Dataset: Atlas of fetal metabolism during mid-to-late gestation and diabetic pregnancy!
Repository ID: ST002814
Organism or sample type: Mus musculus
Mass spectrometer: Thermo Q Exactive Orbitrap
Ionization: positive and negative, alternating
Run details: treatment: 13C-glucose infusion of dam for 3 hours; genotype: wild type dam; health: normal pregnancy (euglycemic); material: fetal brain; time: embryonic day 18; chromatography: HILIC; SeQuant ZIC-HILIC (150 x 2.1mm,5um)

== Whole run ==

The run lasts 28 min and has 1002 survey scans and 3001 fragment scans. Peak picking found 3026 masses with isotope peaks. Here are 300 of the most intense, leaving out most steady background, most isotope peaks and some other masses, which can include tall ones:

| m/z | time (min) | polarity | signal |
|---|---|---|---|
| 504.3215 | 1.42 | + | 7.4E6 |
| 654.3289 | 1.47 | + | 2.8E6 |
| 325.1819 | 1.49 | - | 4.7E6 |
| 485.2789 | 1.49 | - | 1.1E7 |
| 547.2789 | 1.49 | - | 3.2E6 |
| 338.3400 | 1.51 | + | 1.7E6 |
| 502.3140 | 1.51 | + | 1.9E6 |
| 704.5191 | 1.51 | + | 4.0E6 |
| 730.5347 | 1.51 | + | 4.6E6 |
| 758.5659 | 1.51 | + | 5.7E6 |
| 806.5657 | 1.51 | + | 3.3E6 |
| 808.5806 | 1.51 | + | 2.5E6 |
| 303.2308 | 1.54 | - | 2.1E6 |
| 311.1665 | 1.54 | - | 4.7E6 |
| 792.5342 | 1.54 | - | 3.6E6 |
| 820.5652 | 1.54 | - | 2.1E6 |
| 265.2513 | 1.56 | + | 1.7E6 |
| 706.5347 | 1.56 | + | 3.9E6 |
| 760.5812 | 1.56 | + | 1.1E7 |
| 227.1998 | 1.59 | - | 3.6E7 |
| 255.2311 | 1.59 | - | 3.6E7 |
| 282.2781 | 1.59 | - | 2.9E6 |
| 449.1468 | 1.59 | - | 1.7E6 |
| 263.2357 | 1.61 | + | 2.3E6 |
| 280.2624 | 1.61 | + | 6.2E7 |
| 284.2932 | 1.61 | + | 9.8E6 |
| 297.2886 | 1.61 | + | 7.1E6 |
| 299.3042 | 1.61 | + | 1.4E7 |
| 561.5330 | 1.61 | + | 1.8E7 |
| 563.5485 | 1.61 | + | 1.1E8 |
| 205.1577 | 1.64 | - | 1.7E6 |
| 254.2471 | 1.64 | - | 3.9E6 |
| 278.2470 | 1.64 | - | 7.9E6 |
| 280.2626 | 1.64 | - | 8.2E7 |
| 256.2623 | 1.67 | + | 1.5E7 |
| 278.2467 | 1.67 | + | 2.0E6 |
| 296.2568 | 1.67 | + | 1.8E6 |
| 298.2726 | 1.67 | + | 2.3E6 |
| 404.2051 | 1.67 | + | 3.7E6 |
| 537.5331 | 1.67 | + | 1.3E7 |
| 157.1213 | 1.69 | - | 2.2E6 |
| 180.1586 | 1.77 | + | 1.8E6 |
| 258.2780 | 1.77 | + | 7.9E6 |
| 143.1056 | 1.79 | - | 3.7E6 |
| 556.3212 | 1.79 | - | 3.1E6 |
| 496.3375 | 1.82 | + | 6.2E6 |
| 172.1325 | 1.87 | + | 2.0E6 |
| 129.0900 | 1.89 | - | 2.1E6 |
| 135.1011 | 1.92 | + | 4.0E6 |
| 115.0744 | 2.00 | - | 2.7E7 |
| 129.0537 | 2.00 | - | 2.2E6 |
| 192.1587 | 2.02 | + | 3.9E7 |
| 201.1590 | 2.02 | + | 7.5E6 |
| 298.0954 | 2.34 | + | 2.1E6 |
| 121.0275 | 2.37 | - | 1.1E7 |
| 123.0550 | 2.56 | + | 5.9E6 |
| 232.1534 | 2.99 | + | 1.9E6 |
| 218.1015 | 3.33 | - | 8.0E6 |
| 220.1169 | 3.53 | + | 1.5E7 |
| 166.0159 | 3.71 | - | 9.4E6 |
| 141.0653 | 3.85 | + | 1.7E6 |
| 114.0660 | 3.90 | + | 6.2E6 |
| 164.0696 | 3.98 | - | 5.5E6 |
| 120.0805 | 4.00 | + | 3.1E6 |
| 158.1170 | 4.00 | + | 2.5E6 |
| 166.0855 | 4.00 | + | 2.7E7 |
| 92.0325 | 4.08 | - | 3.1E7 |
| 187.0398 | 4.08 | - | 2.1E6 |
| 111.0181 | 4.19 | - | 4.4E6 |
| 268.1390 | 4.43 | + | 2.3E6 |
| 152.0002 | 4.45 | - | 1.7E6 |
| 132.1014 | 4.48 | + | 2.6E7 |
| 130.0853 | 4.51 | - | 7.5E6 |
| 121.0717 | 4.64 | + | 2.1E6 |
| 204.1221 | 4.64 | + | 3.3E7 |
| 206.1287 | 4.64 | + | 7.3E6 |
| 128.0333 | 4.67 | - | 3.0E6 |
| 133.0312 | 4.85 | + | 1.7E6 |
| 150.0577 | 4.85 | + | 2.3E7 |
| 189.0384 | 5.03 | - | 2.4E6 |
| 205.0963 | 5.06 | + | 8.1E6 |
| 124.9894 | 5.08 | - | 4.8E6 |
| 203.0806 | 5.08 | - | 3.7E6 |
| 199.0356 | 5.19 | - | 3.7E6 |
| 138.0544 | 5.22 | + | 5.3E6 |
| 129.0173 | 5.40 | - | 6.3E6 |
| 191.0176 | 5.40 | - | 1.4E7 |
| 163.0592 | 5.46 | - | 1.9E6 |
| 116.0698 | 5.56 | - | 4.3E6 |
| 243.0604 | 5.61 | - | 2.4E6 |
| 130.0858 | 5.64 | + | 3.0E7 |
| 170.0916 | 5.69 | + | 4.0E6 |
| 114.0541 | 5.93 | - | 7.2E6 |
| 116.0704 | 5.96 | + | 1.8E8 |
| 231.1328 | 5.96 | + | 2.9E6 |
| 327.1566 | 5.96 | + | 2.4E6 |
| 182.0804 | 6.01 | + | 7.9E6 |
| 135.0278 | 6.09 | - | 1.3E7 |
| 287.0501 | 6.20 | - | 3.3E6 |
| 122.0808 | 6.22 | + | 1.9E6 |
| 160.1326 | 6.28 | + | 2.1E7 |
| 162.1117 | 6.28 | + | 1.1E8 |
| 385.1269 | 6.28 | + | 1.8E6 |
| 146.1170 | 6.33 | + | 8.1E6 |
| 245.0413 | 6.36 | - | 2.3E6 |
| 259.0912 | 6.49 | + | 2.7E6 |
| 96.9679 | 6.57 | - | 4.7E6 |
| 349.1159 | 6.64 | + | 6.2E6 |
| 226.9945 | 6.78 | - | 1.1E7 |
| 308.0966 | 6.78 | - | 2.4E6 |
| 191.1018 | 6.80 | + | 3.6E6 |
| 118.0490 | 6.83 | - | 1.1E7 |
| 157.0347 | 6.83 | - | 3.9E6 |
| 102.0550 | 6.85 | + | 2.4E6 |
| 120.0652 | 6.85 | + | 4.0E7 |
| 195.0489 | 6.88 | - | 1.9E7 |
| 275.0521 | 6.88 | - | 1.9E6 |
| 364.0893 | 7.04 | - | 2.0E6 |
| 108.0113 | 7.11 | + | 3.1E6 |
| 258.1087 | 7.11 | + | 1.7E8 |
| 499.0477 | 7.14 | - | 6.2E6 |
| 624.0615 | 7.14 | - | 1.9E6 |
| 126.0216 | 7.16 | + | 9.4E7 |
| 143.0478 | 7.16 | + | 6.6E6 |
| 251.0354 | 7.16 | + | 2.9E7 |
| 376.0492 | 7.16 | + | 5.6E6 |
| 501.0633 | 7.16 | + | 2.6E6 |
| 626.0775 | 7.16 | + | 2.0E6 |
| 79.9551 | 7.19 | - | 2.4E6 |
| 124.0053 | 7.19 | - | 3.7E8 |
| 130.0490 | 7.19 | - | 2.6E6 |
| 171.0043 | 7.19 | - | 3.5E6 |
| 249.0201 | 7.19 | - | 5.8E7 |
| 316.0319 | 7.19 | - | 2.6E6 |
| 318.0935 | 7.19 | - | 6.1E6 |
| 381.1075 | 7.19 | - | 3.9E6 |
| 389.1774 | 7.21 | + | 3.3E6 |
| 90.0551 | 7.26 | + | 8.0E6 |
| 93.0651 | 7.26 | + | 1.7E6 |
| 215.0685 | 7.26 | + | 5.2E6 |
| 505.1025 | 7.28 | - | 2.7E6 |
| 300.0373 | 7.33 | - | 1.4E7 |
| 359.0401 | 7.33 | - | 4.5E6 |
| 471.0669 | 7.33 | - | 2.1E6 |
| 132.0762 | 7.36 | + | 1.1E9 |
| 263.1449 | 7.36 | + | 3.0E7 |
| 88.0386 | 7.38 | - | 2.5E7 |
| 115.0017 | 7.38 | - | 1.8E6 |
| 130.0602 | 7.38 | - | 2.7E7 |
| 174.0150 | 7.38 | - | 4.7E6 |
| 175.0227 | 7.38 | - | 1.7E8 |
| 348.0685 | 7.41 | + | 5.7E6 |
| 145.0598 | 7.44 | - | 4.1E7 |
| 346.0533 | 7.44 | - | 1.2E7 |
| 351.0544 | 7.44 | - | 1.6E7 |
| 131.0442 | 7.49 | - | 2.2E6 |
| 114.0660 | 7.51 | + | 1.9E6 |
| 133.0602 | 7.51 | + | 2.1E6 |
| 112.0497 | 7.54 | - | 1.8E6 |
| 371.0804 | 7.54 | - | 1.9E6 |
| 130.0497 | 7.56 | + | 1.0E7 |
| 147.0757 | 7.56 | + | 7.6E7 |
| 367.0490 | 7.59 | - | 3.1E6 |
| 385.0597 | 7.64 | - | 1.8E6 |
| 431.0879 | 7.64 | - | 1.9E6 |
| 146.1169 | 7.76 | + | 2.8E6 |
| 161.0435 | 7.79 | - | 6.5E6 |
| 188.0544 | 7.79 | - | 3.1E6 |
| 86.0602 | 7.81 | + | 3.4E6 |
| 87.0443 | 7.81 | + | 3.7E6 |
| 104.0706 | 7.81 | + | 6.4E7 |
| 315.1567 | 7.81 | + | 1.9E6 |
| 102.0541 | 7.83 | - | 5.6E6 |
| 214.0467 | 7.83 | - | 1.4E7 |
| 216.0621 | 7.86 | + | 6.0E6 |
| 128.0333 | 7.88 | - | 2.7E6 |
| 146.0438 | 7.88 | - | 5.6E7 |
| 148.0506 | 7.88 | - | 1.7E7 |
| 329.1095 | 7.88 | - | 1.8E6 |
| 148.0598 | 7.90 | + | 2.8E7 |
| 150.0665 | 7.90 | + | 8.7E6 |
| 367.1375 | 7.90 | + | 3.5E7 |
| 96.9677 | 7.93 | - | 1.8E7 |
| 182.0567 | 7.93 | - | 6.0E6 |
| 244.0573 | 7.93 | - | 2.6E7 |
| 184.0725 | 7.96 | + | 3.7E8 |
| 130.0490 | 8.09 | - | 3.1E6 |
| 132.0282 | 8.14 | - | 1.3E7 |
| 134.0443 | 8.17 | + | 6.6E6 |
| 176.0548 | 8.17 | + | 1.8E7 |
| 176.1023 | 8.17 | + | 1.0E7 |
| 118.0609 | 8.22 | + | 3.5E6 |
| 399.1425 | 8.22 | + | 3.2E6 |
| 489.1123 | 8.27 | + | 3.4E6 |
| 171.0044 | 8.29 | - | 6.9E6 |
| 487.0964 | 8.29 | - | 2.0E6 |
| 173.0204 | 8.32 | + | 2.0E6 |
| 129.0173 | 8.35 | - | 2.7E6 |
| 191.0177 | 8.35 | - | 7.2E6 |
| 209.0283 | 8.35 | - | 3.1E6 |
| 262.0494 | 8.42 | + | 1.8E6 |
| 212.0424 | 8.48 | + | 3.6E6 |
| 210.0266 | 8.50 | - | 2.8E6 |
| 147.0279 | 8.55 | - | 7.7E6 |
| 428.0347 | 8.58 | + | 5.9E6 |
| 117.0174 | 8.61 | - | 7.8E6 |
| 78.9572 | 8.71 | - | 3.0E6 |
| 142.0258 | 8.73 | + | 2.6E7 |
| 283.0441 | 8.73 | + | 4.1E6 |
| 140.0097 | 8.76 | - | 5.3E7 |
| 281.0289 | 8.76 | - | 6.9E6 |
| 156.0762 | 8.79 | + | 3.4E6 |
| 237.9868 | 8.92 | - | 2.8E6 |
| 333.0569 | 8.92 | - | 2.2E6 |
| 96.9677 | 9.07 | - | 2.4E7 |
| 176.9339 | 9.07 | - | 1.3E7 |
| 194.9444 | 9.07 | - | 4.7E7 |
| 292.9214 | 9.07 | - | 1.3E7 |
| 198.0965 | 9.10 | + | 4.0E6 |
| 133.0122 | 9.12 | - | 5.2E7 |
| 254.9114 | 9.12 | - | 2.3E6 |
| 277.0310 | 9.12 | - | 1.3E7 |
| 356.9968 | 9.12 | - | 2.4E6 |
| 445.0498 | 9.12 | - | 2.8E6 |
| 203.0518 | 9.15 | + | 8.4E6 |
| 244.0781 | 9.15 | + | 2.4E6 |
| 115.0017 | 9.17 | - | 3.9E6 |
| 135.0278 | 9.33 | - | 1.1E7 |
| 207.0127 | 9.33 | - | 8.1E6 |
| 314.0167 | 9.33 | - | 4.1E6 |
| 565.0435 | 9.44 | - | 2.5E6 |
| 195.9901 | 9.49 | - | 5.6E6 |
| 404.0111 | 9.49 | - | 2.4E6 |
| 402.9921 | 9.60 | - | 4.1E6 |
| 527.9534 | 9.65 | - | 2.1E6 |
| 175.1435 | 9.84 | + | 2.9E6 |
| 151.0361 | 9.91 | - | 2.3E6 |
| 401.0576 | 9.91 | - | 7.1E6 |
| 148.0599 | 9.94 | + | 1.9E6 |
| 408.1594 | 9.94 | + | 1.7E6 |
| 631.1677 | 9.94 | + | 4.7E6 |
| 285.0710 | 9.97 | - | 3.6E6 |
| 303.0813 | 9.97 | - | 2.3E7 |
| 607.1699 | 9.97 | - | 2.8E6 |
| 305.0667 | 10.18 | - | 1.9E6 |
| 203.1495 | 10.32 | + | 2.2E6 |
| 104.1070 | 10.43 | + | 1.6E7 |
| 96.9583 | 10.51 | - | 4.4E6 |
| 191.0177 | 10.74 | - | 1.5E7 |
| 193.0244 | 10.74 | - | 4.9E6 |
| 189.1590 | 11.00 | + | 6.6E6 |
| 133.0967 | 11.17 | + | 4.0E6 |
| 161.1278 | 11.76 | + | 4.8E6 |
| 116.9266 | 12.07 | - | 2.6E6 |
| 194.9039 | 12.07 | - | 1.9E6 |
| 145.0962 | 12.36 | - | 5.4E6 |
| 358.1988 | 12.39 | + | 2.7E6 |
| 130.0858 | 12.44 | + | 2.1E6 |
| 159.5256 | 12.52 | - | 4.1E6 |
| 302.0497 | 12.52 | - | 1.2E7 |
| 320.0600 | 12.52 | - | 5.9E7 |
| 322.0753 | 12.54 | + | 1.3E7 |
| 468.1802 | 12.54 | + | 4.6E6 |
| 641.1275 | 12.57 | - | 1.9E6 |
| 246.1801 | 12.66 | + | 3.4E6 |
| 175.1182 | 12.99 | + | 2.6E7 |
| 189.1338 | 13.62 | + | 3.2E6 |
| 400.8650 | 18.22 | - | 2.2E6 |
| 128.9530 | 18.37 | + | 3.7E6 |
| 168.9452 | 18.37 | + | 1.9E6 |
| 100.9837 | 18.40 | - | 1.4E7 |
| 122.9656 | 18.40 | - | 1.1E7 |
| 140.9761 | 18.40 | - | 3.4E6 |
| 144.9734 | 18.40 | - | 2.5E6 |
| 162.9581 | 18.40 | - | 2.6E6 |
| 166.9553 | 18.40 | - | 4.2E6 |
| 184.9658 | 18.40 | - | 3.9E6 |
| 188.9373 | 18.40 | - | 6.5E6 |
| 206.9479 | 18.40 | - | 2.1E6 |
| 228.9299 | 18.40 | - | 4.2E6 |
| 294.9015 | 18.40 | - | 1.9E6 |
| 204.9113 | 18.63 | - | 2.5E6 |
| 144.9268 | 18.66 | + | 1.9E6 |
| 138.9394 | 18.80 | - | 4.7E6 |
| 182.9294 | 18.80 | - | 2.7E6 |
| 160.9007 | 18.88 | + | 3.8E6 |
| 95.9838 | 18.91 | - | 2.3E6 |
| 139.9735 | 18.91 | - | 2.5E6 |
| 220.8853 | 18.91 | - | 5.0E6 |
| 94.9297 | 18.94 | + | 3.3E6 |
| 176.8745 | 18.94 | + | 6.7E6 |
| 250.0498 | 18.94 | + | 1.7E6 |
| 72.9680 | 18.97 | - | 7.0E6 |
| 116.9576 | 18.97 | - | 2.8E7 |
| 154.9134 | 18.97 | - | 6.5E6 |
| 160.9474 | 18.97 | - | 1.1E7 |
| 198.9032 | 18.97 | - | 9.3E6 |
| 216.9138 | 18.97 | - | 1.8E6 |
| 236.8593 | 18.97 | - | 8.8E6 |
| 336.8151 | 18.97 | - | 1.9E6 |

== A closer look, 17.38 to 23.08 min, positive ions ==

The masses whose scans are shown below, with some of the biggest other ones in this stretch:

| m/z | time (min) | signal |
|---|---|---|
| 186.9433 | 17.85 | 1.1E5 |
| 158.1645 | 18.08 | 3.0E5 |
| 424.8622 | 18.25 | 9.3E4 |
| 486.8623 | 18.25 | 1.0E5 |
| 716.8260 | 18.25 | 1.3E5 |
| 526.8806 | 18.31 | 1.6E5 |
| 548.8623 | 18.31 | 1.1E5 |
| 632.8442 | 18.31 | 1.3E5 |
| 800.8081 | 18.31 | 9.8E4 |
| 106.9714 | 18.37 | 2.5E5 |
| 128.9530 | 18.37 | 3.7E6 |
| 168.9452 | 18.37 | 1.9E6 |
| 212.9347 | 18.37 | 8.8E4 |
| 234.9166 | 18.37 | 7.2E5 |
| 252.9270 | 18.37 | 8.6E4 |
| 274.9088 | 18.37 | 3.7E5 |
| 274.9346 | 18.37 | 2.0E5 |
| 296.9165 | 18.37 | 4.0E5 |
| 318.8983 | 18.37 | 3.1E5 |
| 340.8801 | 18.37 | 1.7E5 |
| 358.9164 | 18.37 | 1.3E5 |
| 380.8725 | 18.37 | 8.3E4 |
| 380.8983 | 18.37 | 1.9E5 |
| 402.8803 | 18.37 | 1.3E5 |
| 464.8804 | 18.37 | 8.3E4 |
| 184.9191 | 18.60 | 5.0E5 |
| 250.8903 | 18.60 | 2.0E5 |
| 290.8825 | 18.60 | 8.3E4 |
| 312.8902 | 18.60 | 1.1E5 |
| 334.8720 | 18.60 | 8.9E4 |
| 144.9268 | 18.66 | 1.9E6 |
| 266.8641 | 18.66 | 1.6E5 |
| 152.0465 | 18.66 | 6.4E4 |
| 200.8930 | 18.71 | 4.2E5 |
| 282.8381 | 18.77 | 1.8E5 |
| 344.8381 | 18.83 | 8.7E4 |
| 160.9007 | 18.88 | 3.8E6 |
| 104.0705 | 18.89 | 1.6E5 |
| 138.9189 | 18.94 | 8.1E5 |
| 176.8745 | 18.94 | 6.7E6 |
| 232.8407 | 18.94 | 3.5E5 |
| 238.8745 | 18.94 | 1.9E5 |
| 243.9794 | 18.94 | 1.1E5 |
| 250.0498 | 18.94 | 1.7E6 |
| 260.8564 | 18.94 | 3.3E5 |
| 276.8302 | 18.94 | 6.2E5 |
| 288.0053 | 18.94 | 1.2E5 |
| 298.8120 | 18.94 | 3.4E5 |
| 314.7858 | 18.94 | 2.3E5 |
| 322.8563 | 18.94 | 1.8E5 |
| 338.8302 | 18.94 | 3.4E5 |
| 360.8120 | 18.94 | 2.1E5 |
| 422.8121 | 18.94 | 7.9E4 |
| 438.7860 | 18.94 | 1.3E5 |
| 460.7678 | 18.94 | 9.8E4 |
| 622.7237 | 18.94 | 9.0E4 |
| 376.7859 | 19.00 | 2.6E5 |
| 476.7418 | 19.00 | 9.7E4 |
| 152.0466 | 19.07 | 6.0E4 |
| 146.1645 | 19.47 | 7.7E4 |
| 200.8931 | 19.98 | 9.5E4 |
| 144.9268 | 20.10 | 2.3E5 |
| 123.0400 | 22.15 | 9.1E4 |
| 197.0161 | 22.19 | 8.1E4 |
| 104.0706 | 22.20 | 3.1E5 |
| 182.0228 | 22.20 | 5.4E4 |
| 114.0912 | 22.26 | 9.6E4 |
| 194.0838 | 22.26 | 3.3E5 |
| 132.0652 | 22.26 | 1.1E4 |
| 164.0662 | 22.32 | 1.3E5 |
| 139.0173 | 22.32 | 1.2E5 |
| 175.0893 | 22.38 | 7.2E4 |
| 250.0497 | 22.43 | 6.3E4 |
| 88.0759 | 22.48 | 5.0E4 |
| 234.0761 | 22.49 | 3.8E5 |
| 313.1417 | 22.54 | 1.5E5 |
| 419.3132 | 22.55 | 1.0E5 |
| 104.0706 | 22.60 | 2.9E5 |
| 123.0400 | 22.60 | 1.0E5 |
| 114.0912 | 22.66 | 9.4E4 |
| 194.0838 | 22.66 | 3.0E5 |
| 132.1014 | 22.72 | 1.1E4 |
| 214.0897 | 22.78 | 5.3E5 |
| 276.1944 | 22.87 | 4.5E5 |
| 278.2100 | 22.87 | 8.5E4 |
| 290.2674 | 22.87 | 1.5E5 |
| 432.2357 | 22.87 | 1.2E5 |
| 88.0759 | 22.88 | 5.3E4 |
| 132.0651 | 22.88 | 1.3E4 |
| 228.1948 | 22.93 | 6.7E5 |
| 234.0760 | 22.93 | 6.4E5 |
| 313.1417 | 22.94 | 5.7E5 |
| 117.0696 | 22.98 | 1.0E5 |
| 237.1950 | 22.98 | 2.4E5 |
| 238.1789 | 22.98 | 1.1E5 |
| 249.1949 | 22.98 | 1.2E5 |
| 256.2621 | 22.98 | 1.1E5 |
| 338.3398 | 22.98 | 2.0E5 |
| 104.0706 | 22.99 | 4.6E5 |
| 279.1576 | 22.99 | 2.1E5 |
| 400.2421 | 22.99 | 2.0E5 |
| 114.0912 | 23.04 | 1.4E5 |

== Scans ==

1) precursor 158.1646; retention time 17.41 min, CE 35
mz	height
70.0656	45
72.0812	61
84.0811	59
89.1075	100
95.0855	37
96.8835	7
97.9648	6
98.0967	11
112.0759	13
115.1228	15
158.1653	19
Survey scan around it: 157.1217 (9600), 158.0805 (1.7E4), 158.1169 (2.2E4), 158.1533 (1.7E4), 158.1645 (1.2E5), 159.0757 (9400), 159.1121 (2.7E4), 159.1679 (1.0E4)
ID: Likely formula C8H19N3 ([M+H]+, ion C8H20N3+). Confidence 0.95. Class: Organonitrogen compounds.
Peak assignments:
70.0656 C4H8N+
72.0812 C4H10N+
84.0811 C5H10N+
89.1075 C4H13N2+
98.0967 C6H12N+
115.1228 C6H15N2+
158.1653 C8H20N3+ (precursor)
Chance of each structure for C8H19N3 [M+H]+:
15% NCC=CCNCCCCN (in silico)
3% CNCCCNCC=CCN (in silico)
82% none of these

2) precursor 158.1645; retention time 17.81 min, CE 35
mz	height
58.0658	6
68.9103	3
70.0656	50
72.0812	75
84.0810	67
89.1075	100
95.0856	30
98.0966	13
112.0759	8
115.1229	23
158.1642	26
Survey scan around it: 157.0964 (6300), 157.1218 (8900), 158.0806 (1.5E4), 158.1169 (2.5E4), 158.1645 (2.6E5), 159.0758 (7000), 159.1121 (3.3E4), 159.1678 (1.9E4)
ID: Likely formula C8H19N3 ([M+H]+, ion C8H20N3+). Confidence 0.96. Class: Organonitrogen compounds.
Peak assignments:
58.0658 C3H8N+
70.0656 C4H8N+
72.0812 C4H10N+
84.0810 C5H10N+
89.1075 C4H13N2+
98.0966 C6H12N+
115.1229 C6H15N2+
158.1642 C8H20N3+ (precursor)
Chance of each structure for C8H19N3 [M+H]+:
15% NCC=CCNCCCCN (in silico)
3% CNCCCNCC=CCN (in silico)
82% none of these

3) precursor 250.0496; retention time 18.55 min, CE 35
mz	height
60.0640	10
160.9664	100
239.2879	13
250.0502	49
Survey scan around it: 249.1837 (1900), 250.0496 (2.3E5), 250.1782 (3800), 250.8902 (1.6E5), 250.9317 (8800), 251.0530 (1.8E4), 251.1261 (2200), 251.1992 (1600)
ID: Ion formula C7H17KNO4S+; adduct and structure open. This ion alone may not settle the call. Confidence 0.96.
Peak assignments:
160.9664 C3H6KO3S+
250.0502 C7H17KNO4S+ (precursor)

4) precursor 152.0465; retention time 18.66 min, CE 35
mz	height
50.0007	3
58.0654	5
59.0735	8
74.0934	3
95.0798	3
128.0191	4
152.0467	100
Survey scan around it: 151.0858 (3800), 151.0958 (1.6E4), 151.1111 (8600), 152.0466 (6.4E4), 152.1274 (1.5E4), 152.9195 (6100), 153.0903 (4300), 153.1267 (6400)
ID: Ion formula C6H11KNO+; adduct and structure open. This ion alone may not settle the call. Confidence 0.98.
Peak assignments:
58.0654 C3H8N+
152.0467 C6H11KNO+ (precursor)

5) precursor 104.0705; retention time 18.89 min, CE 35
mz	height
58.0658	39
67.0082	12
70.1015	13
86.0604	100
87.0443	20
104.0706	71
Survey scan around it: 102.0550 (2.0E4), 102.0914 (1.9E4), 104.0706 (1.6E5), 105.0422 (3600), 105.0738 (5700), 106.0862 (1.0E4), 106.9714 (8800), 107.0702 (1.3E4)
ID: Ion formula C4H10NO2+; adduct and structure open. Confidence 1.00.
Peak assignments:
58.0658 C3H8N+
86.0604 C4H8NO+
87.0443 C4H7O2+
104.0706 C4H10NO2+ (precursor)

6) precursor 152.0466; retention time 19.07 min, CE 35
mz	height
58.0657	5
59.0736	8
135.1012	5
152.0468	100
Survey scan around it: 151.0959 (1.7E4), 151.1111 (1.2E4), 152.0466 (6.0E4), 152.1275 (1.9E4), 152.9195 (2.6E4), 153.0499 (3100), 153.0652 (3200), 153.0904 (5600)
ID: Ion formula C6H11KNO+; adduct and structure open. This ion alone may not settle the call. Confidence 0.98.
Peak assignments:
58.0657 C3H8N+
152.0468 C6H11KNO+ (precursor)

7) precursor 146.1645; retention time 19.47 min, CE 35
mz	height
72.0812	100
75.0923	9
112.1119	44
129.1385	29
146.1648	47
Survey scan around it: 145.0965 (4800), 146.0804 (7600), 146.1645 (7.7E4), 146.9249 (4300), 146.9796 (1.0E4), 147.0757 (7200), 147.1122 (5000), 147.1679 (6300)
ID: spermidine, NCCCCNCCCN or a close isomer (C7H19N3, [M+H]+). Confidence 0.91. Class: Organonitrogen compounds.
Peak assignments:
72.0812 C4H10N+
75.0923 C3H11N2+
129.1385 C7H17N2+
146.1648 C7H20N3+ (precursor)
Chance of each structure for C7H19N3 [M+H]+:
45% spermidine, NCCCCNCCCN
55% none of these

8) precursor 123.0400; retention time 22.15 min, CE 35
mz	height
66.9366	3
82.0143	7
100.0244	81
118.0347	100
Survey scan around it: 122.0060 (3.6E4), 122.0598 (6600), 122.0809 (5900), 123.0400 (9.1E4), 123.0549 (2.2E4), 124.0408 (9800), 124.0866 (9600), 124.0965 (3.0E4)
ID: Probably not a sample metabolite as such: magnesium adduct ion, MgC4H7N2O+. Confidence 0.90.

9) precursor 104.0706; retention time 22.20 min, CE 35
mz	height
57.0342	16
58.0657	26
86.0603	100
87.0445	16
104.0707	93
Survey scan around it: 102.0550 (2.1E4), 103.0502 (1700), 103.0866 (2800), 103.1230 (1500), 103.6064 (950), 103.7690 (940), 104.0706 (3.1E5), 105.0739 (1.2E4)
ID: Tentatively 3-aminoisobutanoic acid, CC(CN)C(=O)O (C4H9NO2, [M+H]+). Confidence 0.62.
Peak assignments:
57.0342 C3H5O+
58.0657 C3H8N+
86.0603 C4H8NO+
87.0445 C4H7O2+
104.0707 C4H10NO2+ (precursor)
Chance of each structure for C4H9NO2 [M+H]+:
62% 3-aminoisobutanoic acid, CC(CN)C(=O)O
38% none of these

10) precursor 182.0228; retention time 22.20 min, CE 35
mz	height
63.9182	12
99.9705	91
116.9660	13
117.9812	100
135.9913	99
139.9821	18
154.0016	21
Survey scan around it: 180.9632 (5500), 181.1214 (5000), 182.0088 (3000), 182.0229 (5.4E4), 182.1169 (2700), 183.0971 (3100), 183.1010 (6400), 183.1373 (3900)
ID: Likely inorganic or metal-containing ion. Confidence 0.80.

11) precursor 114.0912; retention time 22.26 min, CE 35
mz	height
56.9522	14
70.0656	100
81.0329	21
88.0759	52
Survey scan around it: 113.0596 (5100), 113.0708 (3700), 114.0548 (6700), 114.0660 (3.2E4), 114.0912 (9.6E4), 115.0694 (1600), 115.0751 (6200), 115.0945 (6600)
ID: Ion formula C6H12NO+; adduct and structure open. Confidence 0.95.
Peak assignments:
70.0656 C4H8N+
88.0759 C4H10NO+
Chance of each structure for C6H11NO [M+H]+:
16% 2,4,5-trimethyl-2,5-dihydro-1,3-oxazole, CC1=NC(C)OC1C
84% none of these

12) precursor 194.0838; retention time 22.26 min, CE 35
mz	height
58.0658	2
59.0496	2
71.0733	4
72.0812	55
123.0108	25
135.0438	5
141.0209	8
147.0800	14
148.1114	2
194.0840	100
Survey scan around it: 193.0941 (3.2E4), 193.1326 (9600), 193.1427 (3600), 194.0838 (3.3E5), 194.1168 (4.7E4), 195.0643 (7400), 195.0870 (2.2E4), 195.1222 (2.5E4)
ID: Best ion formula, uncertain: C7H16NO3S+. Confidence 0.77.
Peak assignments:
72.0812 C4H10N+
123.0108 C3H7O3S+
194.0840 C7H16NO3S+ (precursor)

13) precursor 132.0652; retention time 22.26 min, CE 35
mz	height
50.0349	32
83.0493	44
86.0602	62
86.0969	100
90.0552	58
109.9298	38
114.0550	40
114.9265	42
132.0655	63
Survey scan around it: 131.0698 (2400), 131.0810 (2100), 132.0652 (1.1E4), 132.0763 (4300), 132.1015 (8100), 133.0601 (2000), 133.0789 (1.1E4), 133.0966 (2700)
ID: Likely formula C5H9NO3 ([M+H]+, ion C5H10NO3+). The spectrum may be mixed.

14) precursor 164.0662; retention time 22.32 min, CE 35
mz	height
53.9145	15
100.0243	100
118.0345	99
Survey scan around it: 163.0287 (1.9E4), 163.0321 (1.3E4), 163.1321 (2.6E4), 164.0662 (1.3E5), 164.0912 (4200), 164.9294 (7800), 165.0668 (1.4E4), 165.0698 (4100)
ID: Probably not a sample metabolite as such: magnesium adduct ion, MgC6H10N3O+. A better scan would help confirm this. Confidence 0.86.

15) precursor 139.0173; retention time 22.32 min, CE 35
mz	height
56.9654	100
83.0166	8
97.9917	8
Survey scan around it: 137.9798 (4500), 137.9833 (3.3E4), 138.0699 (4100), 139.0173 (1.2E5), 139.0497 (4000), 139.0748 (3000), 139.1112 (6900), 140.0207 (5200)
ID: Probably not a sample metabolite as such: calcium adduct ion, CaC4H7N2O+. A better scan would help confirm this. Confidence 0.90.

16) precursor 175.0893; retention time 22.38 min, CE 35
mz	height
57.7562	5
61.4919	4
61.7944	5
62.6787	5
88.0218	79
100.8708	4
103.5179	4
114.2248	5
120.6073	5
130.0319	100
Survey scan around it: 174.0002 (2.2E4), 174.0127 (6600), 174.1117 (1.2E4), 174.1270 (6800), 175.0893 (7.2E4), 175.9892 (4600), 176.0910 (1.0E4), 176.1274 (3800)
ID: Likely formula C7H14N2OS ([M+H]+, ion C7H15N2OS+). Confidence 0.76.
Peak assignments:
88.0218 C3H6NS+
130.0319 C5H8NOS+
Chance of each structure for C7H14N2OS [M+H]+:
11% N,N-dimethylmorpholine-4-carbothioamide, CN(C)C(=S)N1CCOCC1
89% none of these

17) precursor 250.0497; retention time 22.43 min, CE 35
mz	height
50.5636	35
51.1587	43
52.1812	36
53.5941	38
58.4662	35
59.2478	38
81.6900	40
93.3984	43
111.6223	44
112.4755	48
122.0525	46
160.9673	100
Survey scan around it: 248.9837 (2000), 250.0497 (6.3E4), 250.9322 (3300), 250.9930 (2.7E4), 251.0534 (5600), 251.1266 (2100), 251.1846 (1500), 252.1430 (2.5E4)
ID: Ion formula C7H17KNO4S+; adduct and structure open. This ion alone may not settle the call. Some main peaks are unassigned, so the spectrum may be mixed.

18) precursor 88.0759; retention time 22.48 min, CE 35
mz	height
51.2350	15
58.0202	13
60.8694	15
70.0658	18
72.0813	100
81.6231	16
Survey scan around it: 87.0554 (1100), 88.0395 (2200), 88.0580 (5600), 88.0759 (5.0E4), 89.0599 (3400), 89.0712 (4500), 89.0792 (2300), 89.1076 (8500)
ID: Ion formula C4H10NO+; adduct and structure open. A better scan would help confirm this.

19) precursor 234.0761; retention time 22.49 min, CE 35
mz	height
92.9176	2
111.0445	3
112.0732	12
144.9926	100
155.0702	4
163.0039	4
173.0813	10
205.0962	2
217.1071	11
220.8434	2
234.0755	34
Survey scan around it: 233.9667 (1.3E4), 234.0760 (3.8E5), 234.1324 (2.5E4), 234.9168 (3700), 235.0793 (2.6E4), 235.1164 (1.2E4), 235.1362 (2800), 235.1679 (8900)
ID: Tentatively C[N+](C)(CCO)CCCS(=O)(=O)[O-] (C7H17NO4S, [M+Na]+). Confidence 0.59. Class: Organic sulfonic acids and derivatives.
Peak assignments:
112.0732 C4H11NNaO+
144.9926 C3H6NaO3S+
163.0039 C3H8NaO4S+
234.0755 C7H17NNaO4S+ (precursor)
Chance of each structure for C7H17NO4S [M+Na]+:
59% C[N+](C)(CCO)CCCS(=O)(=O)[O-]
41% none of these

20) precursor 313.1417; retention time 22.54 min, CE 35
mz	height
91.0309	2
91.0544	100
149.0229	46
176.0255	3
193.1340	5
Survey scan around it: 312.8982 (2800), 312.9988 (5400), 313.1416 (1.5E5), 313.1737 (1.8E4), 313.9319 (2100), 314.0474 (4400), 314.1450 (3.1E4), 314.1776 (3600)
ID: Likely Benzyl butyl phthalate, CCCCOC(=O)c1ccccc1C(=O)OCc1ccccc1 or a close isomer (C19H20O4, [M+H]+). Confidence 0.86. Class: Benzene and substituted derivatives.
Peak assignments:
91.0544 C7H7+
149.0229 C8H5O3+

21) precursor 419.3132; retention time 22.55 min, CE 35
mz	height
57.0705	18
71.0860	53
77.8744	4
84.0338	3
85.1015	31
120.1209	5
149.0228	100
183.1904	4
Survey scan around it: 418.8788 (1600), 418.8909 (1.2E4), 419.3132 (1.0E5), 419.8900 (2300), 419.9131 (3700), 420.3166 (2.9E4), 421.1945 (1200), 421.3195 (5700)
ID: Candidate ion formulas, none certain: C26H43O4+, score 0.89. If C26H43O4+: fragment formulas: 149.0228 C8H5O3+, 85.1015 C6H13+, 71.0860 C5H11+, 57.0705 C4H9+. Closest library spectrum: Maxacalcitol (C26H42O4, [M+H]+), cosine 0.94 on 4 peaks; too weak to name it.

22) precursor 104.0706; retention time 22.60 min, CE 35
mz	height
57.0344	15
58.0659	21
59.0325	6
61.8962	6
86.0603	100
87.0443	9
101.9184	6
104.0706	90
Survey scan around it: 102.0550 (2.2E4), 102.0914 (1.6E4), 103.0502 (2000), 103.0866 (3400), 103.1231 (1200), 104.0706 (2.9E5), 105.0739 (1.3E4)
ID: Tentatively 3-aminoisobutanoic acid, CC(CN)C(=O)O (C4H9NO2, [M+H]+). Confidence 0.62.
Peak assignments:
57.0344 C3H5O+
58.0659 C3H8N+
86.0603 C4H8NO+
87.0443 C4H7O2+
104.0706 C4H10NO2+ (precursor)
Chance of each structure for C4H9NO2 [M+H]+:
62% 3-aminoisobutanoic acid, CC(CN)C(=O)O
38% none of these

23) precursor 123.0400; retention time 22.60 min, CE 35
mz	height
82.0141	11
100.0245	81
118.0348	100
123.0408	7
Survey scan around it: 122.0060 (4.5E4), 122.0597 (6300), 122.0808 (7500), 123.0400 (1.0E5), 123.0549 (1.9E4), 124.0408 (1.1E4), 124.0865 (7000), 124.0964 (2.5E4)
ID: Probably not a sample metabolite as such: magnesium adduct ion, MgC4H7N2O+. Confidence 0.90.

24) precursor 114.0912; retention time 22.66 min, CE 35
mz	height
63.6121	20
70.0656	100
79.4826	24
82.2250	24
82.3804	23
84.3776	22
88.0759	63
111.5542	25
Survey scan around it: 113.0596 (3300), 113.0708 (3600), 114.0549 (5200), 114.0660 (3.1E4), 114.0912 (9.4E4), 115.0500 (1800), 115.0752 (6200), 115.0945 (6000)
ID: Likely formula C6H11NO ([M+H]+, ion C6H12NO+). Confidence 0.86.
Peak assignments:
70.0656 C4H8N+
88.0759 C4H10NO+
Chance of each structure for C6H13NO2 [M+H-H2O]+:
16% 4-(2-Hydroxyethyl)morpholine, OCCN1CCOCC1
84% none of these

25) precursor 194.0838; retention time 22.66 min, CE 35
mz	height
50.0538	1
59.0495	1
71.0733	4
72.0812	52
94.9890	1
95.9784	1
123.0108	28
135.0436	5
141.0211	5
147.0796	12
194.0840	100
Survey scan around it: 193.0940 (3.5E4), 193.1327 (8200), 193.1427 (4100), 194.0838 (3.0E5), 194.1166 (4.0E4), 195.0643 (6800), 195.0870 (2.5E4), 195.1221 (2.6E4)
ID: Best ion formula, uncertain: C7H16NO3S+. Confidence 0.77.
Peak assignments:
72.0812 C4H10N+
123.0108 C3H7O3S+
194.0840 C7H16NO3S+ (precursor)

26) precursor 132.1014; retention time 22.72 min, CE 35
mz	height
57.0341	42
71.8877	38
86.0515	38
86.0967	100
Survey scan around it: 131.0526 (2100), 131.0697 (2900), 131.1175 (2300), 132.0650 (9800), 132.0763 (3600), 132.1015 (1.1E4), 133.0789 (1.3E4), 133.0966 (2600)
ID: Likely formula C6H13NO2 ([M+H]+, ion C6H14NO2+). Confidence 0.77. Class: Carboxylic acids and derivatives. The spectrum may be mixed.
Peak assignments:
57.0341 C3H5O+
86.0967 C5H12N+

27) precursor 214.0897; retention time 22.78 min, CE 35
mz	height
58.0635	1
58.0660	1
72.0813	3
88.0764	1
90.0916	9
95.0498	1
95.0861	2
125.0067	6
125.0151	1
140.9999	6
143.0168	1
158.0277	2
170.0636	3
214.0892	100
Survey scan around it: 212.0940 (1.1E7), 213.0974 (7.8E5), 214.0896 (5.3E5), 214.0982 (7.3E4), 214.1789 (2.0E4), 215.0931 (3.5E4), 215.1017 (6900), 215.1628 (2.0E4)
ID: Best ion formula, uncertain: C7H18NO4S+. The selected precursor is its M+2 isotope peak.

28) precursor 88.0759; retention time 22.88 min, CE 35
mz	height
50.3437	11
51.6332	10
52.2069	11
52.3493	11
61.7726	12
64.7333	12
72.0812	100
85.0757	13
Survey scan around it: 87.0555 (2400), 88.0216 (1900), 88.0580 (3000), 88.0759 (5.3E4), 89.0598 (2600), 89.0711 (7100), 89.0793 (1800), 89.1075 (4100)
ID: Ion formula C4H10NO+; adduct and structure open. A better scan would help confirm this.

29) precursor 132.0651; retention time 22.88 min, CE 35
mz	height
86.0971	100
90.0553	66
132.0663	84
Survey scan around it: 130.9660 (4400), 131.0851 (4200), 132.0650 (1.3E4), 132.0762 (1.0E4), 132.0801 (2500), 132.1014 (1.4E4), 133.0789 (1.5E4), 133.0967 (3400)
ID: Likely formula C5H9NO3 ([M+H]+, ion C5H10NO3+). The spectrum may be mixed.

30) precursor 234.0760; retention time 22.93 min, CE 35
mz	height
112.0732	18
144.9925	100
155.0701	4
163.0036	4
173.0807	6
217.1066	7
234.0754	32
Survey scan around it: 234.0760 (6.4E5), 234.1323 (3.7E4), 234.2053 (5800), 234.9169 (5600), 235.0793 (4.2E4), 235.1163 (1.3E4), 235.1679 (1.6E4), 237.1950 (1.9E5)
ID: Tentatively C[N+](C)(CCO)CCCS(=O)(=O)[O-] (C7H17NO4S, [M+Na]+). Confidence 0.59. Class: Organic sulfonic acids and derivatives.
Peak assignments:
112.0732 C4H11NNaO+
144.9925 C3H6NaO3S+
163.0036 C3H8NaO4S+
234.0754 C7H17NNaO4S+ (precursor)
Chance of each structure for C7H17NO4S [M+Na]+:
59% C[N+](C)(CCO)CCCS(=O)(=O)[O-]
41% none of these

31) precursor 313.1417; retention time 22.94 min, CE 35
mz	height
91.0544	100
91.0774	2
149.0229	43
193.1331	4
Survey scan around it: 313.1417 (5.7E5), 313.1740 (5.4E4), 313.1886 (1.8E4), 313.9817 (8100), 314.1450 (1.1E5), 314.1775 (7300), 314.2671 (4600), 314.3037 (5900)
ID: Likely Benzyl butyl phthalate, CCCCOC(=O)c1ccccc1C(=O)OCc1ccccc1 or a close isomer (C19H20O4, [M+H]+). Confidence 0.86. Class: Benzene and substituted derivatives.
Peak assignments:
91.0544 C7H7+
149.0229 C8H5O3+

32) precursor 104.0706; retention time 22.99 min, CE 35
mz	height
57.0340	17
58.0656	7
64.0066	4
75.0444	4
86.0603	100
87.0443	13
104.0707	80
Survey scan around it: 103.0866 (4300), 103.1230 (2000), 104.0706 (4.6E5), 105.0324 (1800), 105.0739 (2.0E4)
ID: Tentatively 3-aminoisobutanoic acid, CC(CN)C(=O)O (C4H9NO2, [M+H]+). Confidence 0.62.
Peak assignments:
57.0340 C3H5O+
58.0656 C3H8N+
75.0444 C3H7O2+
86.0603 C4H8NO+
87.0443 C4H7O2+
104.0707 C4H10NO2+ (precursor)
Chance of each structure for C4H9NO2 [M+H]+:
62% 3-aminoisobutanoic acid, CC(CN)C(=O)O
38% none of these

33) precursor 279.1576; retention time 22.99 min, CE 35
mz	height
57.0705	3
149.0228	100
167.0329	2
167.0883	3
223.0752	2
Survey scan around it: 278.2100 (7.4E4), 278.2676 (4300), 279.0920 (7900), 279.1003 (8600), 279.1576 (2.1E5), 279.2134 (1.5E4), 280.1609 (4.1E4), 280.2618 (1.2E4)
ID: [M+H]+ of C16H22O4; a weak lead is Dibutyl phthalate, CCCCOC(=O)c1ccccc1C(=O)OCCCC or something close to it. Confidence 0.54. Class: Benzene and substituted derivatives.
Peak assignments:
149.0228 C8H5O3+

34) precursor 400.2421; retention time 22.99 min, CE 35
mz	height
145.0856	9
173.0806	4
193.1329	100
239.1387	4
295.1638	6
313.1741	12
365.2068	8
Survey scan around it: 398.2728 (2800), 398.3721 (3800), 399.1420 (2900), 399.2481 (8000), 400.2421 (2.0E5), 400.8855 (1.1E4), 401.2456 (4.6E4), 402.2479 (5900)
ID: Candidate ion formulas, none certain: C19H34N3O6+, score 0.78. The first would be C19H33N3O6 as [M+H]+. If C19H34N3O6+: fragments: 365.2068 C19H29N2O5+, 313.1741 C15H25N2O5+, 295.1638 C15H23N2O4+, 193.1329 C11H17N2O+, 173.0806 C8H13O4+, 145.0856 C7H13O3+.

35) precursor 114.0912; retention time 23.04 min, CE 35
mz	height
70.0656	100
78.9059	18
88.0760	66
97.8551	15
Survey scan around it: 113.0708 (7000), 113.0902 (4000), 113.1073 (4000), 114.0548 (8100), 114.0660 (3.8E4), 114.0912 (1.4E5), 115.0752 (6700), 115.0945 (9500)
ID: Likely formula C6H11NO ([M+H]+, ion C6H12NO+). Confidence 0.72.
Peak assignments:
70.0656 C4H8N+
88.0760 C4H10NO+
Chance of each structure for C6H11NO [M+H]+:
14% 2,4,5-trimethyl-2,5-dihydro-1,3-oxazole, CC1=NC(C)OC1C
86% none of these

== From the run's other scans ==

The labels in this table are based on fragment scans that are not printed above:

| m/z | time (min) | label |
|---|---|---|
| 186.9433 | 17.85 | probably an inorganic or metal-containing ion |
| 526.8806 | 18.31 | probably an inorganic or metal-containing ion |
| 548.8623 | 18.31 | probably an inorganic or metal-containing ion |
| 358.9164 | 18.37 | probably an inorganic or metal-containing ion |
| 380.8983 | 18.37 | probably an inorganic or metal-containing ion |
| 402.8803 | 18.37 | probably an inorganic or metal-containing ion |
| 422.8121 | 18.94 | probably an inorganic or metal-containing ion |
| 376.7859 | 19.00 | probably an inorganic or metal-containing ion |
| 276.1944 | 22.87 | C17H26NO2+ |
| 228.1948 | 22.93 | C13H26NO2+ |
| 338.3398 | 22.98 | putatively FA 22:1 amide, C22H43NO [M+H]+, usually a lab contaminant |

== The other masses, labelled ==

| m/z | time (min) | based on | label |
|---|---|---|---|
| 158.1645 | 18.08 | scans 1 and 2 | probably C8H19N3 [M+H]+ |
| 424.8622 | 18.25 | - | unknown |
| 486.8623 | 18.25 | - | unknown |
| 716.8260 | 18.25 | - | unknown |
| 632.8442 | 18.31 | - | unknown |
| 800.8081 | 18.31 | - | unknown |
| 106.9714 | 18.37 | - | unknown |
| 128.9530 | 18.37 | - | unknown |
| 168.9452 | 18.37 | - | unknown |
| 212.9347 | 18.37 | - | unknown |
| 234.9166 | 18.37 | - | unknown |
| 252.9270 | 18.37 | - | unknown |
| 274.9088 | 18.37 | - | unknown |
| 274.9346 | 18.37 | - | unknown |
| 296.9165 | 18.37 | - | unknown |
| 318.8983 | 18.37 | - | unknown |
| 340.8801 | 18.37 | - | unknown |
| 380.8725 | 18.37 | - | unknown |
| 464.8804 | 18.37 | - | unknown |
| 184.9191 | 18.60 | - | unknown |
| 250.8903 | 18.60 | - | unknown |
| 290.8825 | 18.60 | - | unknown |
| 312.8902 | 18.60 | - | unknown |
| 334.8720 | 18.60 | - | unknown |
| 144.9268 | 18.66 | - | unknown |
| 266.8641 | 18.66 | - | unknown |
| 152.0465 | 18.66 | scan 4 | probably C6H11KNO+ |
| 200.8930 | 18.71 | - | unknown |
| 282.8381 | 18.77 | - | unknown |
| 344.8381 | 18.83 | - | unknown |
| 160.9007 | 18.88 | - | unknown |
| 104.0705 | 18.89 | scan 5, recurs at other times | C4H10NO2+ (perhaps background, or a peak's tail) |
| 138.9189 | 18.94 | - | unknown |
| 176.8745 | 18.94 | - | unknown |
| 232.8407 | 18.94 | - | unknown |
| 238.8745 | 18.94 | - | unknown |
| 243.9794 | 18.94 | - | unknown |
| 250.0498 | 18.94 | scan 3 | probably C7H17KNO4S+ |
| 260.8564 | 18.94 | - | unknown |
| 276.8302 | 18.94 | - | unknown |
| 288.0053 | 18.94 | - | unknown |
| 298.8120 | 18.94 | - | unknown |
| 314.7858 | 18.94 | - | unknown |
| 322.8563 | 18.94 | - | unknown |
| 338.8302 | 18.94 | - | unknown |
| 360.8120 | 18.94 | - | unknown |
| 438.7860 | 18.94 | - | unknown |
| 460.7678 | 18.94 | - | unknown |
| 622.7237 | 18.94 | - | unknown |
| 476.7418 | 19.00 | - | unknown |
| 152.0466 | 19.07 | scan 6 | probably C6H11KNO+ |
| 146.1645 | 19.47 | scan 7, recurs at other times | spermidine or an isomer, C7H19N3 [M+H]+ (perhaps background, or a peak's tail) |
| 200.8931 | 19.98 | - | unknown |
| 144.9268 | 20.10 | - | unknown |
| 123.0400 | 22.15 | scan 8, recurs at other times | probably a magnesium adduct ion (perhaps background, or a peak's tail) |
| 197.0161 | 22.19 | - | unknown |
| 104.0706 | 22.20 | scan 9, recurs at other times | tentatively 3-aminoisobutanoic acid, C4H9NO2 [M+H]+ (perhaps background, or a peak's tail) |
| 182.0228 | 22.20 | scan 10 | probably an inorganic or metal-containing ion |
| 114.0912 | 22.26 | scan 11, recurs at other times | C6H12NO+ (perhaps background, or a peak's tail) |
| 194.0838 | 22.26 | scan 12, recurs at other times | tentatively C7H16NO3S+ (perhaps background, or a peak's tail) |
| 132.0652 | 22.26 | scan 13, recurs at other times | probably C5H9NO3 [M+H]+ (the spectrum may be mixed) (perhaps background, or a peak's tail) |
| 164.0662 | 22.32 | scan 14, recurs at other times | probably a magnesium adduct ion (perhaps background, or a peak's tail) |
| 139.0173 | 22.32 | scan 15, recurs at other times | probably a calcium adduct ion (perhaps background, or a peak's tail) |
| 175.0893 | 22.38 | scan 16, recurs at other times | probably C7H14N2OS [M+H]+ (perhaps background, or a peak's tail) |
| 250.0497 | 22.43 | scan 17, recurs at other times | probably C7H17KNO4S+ (the spectrum may be mixed) (perhaps background, or a peak's tail) |
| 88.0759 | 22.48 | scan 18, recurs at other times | probably C4H10NO+ (perhaps background, or a peak's tail) |
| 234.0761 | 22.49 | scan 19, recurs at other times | tentatively C[N+](C)(CCO)CCCS(=O)(=O)[O-], C7H17NO4S [M+Na]+, usually a lab contaminant (perhaps background, or a peak's tail) |
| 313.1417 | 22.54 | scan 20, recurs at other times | likely Benzyl butyl phthalate or an isomer, C19H20O4 [M+H]+, usually a lab contaminant (perhaps background, or a peak's tail) |
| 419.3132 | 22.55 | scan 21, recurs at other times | unknown (perhaps background, or a peak's tail) |
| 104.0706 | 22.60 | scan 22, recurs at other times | tentatively 3-aminoisobutanoic acid, C4H9NO2 [M+H]+ (perhaps background, or a peak's tail) |
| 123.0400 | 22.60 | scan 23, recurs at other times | probably a magnesium adduct ion (perhaps background, or a peak's tail) |
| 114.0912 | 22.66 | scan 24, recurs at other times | probably C6H11NO [M+H]+ (perhaps background, or a peak's tail) |
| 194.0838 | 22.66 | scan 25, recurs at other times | tentatively C7H16NO3S+ (perhaps background, or a peak's tail) |
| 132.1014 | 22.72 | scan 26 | probably C6H13NO2 [M+H]+ (the spectrum may be mixed) |
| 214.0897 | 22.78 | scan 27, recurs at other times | perhaps an isotope peak of C7H18NO4S+ (perhaps background, or a peak's tail) |
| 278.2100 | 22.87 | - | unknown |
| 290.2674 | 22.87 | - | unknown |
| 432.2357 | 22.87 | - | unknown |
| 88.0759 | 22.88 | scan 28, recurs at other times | probably C4H10NO+ (perhaps background, or a peak's tail) |
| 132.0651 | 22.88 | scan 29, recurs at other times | probably C5H9NO3 [M+H]+ (the spectrum may be mixed) (perhaps background, or a peak's tail) |
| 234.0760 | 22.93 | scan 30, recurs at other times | tentatively C[N+](C)(CCO)CCCS(=O)(=O)[O-], C7H17NO4S [M+Na]+, usually a lab contaminant (perhaps background, or a peak's tail) |
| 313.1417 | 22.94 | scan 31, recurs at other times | likely Benzyl butyl phthalate or an isomer, C19H20O4 [M+H]+, usually a lab contaminant (perhaps background, or a peak's tail) |
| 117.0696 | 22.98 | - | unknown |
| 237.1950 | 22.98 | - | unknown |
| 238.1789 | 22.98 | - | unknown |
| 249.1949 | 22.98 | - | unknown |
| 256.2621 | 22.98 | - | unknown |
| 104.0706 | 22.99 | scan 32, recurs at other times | tentatively 3-aminoisobutanoic acid, C4H9NO2 [M+H]+ (perhaps background, or a peak's tail) |
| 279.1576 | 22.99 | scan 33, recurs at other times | tentatively Dibutyl phthalate or an isomer, C16H22O4 [M+H]+, usually a lab contaminant (perhaps background, or a peak's tail) |
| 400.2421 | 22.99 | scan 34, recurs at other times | unknown (perhaps background, or a peak's tail) |
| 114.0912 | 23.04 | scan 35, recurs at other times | probably C6H11NO [M+H]+ (perhaps background, or a peak's tail) |